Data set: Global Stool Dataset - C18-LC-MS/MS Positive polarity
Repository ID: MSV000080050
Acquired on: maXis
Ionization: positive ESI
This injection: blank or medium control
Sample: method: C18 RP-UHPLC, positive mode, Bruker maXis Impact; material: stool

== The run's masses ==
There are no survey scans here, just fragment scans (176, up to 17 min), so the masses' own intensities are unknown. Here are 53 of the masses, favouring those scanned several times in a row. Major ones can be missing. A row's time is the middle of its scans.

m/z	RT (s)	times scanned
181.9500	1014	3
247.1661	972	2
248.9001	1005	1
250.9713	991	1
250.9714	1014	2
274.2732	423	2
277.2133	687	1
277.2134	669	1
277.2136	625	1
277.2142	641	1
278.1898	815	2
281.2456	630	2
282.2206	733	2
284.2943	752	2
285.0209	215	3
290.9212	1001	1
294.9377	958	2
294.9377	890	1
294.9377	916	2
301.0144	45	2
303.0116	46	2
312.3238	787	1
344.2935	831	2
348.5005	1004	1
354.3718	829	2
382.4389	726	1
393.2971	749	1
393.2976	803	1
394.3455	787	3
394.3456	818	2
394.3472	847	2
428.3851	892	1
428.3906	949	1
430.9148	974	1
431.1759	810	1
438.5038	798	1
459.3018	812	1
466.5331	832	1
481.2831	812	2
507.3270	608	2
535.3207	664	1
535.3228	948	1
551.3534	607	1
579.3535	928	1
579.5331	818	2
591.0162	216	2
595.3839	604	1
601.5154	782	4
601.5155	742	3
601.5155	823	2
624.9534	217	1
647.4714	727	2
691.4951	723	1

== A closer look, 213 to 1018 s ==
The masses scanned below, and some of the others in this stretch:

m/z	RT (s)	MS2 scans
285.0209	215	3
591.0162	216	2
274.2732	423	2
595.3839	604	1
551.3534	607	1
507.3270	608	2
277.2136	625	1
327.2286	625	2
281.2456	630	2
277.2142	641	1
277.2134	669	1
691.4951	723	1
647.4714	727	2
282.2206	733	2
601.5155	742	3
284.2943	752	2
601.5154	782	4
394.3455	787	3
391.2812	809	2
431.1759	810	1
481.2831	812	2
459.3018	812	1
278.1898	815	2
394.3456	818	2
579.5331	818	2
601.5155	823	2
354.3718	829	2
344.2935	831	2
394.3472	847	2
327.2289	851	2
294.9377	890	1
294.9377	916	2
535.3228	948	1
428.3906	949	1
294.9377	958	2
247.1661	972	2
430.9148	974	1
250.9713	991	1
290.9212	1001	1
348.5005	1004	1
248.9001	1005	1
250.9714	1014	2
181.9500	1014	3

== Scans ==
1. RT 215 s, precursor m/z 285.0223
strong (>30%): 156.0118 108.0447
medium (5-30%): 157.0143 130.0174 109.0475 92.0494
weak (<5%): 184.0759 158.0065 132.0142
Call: Fragment formulas: 156.0118 C6H6NO2S+, 108.0447 C6H6NO+, 92.0494 C6H6N+. Likely Sulfachloropyridazine, Nc1ccc(S(=O)(=O)Nc2ccc(Cl)nn2)cc1 (C10H9ClN4O2S, [M+H]+). Confidence 0.83. Likely class: Benzene and substituted derivatives.
Candidates for C10H9ClN4O2S [M+H]+, with the chance of each: Sulfachloropyridazine, Nc1ccc(S(=O)(=O)Nc2ccc(Cl)nn2)cc1: 0.83; Sulfaclozine, Nc1ccc(S(=O)(=O)Nc2cncc(Cl)n2)cc1: 0.06; something else: 0.11

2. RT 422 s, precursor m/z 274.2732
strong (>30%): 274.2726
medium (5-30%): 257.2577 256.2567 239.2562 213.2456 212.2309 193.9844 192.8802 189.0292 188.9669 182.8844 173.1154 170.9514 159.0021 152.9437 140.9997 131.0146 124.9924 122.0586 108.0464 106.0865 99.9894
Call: Tentative composition C16H36NO2+.

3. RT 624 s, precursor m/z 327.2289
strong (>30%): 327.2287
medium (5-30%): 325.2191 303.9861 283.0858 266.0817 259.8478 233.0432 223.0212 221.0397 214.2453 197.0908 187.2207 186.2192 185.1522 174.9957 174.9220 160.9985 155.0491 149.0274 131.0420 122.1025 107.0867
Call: Tentative composition C20H32NaO2+. This scan alone may not settle the call.

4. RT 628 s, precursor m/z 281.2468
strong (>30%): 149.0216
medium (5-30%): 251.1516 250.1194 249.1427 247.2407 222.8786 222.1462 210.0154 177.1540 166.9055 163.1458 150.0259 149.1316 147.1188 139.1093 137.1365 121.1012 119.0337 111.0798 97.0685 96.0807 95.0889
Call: Tentative composition C18H33O2+. This scan alone may not settle the call. Some main peaks are unassigned, so the spectrum may be mixed.

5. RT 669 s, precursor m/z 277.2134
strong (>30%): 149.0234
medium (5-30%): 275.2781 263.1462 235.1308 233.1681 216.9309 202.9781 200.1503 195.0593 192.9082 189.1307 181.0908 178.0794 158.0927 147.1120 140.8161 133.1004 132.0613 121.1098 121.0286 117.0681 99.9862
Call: Tentative composition C18H29O2+. This scan alone may not settle the call. Some main peaks are unassigned, so the spectrum may be mixed.

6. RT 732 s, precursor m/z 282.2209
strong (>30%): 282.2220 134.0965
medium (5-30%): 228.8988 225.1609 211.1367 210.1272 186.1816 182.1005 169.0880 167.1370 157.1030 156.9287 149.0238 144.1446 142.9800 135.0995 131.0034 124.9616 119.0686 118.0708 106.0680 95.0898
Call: Fragment formulas: 210.1272 C15H16N+, 134.0965 C9H12N+. Likely formula C20H27N ([M+H]+, ion C20H28N+).

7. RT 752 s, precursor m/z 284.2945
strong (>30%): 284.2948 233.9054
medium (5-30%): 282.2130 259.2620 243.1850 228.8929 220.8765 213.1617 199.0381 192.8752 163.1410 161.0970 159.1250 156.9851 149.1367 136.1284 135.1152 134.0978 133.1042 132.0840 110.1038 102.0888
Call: Tentative composition C18H38NO+. Some main peaks are unassigned, so the spectrum may be mixed.

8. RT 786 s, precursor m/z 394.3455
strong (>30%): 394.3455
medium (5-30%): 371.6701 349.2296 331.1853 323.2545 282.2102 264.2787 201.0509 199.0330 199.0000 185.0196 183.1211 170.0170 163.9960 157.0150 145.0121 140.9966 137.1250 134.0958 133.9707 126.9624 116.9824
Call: Tentative composition C28H44N+. This spectrum alone may not be enough to confirm it.

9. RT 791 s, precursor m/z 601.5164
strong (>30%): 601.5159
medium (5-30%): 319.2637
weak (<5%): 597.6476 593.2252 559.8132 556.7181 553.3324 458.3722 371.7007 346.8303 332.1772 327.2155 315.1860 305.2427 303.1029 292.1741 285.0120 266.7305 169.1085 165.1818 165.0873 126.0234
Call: Tentative composition C37H70NaO4+. This scan alone may not settle the call.

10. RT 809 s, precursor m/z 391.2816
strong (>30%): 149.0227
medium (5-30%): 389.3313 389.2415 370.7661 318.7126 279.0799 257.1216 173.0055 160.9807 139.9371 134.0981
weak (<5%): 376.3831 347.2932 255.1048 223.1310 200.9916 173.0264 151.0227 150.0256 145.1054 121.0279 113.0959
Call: Likely formula C24H38O4 ([M+H]+, ion C24H39O4+). Confidence 0.76. Likely class: Benzene and substituted derivatives. This scan alone may not settle the call.

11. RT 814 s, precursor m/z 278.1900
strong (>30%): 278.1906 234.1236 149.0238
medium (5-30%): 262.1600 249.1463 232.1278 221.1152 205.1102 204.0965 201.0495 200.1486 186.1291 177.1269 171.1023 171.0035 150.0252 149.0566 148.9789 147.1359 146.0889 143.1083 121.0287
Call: Tentative composition C20H24N+. This scan alone may not settle the call. Some main peaks are unassigned, so the spectrum may be mixed.

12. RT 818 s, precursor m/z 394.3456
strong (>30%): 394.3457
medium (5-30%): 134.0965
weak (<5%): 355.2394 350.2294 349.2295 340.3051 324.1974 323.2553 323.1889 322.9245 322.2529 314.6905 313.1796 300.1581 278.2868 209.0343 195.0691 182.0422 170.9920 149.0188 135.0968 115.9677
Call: Fragments: 322.2529 C23H32N+, 134.0965 C9H12N+. [M+H]+ of C28H43N; best candidate, uncertain: DODPA, CC(C)(C)CC(C)(C)c1ccc(Nc2ccc(C(C)(C)CC(C)(C)C)cc2)cc1. Confidence 0.51. Likely class: Benzene and substituted derivatives.
Candidates for C28H43N [M+H]+, with the chance of each: DODPA, CC(C)(C)CC(C)(C)c1ccc(Nc2ccc(C(C)(C)CC(C)(C)C)cc2)cc1: 0.51; CCC(C)CC(C)(C)c1ccc(Nc2ccc(C(C)(C)CC(C)(C)C)cc2)cc1: 0.05; something else: 0.44

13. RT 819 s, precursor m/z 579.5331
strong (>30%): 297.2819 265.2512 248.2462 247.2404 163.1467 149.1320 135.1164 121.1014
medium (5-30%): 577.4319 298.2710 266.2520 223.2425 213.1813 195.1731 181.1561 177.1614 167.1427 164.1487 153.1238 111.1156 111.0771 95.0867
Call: Assigned ions: 265.2512 C18H33O+, 247.2404 C18H31+, 135.1164 C10H15+. Tentative composition C37H71O4+. Confidence 0.80.

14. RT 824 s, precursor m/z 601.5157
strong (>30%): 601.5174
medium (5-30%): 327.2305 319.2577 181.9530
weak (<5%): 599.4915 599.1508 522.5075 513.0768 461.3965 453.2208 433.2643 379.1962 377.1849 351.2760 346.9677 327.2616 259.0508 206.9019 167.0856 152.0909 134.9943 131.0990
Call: Tentative composition C37H70NaO4+. Another ion of the same compound would help confirm this.

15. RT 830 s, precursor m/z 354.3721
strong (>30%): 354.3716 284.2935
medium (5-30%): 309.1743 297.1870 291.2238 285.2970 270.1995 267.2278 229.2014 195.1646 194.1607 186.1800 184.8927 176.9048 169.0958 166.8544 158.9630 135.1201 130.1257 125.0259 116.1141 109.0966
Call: Tentative composition C23H48NO+. Confidence 0.64.

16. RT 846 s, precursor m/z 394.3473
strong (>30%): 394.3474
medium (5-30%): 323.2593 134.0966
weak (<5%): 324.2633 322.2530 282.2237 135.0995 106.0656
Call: Fragments: 322.2530 C23H32N+, 134.0966 C9H12N+. Likely DODPA, CC(C)(C)CC(C)(C)c1ccc(Nc2ccc(C(C)(C)CC(C)(C)C)cc2)cc1 (C28H43N, [M+H]+). Confidence 0.71. Likely class: Benzene and substituted derivatives.
Candidates for C28H43N [M+H]+, with the chance of each: DODPA, CC(C)(C)CC(C)(C)c1ccc(Nc2ccc(C(C)(C)CC(C)(C)C)cc2)cc1: 0.71; CCCCCC(C)(C)c1ccc(Nc2ccc(C(C)(C)CCCCC)cc2)cc1: 0.12; CCC(C)(C)C(C)(C)c1ccc(Nc2ccc(C(C)(C)C(C)(C)CC)cc2)cc1: 0.04; something else: 0.13

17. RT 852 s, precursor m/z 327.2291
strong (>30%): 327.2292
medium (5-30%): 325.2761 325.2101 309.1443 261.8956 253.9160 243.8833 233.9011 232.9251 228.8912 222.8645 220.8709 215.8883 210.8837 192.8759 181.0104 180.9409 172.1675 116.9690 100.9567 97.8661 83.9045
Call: Tentative composition C22H31O2+. This scan alone may not settle the call.

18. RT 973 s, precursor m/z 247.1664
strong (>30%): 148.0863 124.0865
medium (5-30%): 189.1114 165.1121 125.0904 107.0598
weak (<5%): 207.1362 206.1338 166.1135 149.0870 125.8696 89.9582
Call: Peaks explained: 148.0863 C8H10N3+, 124.0865 C6H10N3+. Tentative composition C12H19N6+. Confidence 0.74.

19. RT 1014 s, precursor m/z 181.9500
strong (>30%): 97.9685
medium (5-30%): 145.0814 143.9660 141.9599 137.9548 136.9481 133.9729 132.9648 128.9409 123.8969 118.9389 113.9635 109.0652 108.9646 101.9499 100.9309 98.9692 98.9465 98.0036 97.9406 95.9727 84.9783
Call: Reads as inorganic or metal-containing ion. This scan alone may not settle the call. Confidence 0.78.

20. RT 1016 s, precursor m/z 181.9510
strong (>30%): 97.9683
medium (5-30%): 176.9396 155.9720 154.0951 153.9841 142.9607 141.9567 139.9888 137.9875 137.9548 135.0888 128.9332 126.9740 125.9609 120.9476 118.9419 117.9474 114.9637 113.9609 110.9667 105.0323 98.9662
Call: Reads as inorganic or metal-containing ion. This scan alone may not settle the call. Confidence 0.78.

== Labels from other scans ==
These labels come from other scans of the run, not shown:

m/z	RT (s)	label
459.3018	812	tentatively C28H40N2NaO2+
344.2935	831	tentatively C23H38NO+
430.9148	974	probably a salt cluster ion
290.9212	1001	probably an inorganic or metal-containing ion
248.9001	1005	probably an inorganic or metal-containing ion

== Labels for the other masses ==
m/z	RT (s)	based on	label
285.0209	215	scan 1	likely Sulfachloropyridazine, C10H9ClN4O2S [M+H]+, often an added standard
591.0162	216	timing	probably [2M+Na]+ of the molecule that gives 285.0209 (likely Sulfachloropyridazine), often an added standard
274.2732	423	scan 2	tentatively C16H36NO2+
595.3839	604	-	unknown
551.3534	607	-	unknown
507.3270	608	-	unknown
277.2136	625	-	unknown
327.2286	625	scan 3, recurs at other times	tentatively C20H32NaO2+ (perhaps background, or a peak's tail)
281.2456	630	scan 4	tentatively C18H33O2+ (the spectrum may be mixed)
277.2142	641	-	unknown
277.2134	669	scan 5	tentatively C18H29O2+ (the spectrum may be mixed)
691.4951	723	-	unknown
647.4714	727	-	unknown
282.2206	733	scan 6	probably C20H27N [M+H]+
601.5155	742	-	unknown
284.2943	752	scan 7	tentatively C18H38NO+ (the spectrum may be mixed)
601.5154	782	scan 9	tentatively C37H70NaO4+
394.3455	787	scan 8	tentatively C28H44N+
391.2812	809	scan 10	probably C24H38O4 [M+H]+
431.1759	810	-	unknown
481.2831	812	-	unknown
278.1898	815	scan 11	tentatively C20H24N+ (the spectrum may be mixed)
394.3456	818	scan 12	tentatively DODPA, C28H43N [M+H]+, usually a lab contaminant
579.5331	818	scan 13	tentatively C37H71O4+
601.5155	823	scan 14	tentatively C37H70NaO4+
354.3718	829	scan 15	tentatively C23H48NO+
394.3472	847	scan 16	likely DODPA, C28H43N [M+H]+, usually a lab contaminant
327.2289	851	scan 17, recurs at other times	tentatively C22H31O2+ (perhaps background, or a peak's tail)
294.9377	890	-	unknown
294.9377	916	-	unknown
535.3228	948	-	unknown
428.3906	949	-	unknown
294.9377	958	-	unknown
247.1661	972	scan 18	tentatively C12H19N6+
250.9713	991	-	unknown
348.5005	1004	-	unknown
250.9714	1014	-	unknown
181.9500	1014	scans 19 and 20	probably an inorganic or metal-containing ion

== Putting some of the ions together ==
- At 215 s, 2 masses probably come from one molecule, likely Sulfachloropyridazine (C10H9ClN4O2S), often an added standard: 285.0209 [M+H]+ and 591.0162 [2M+Na]+.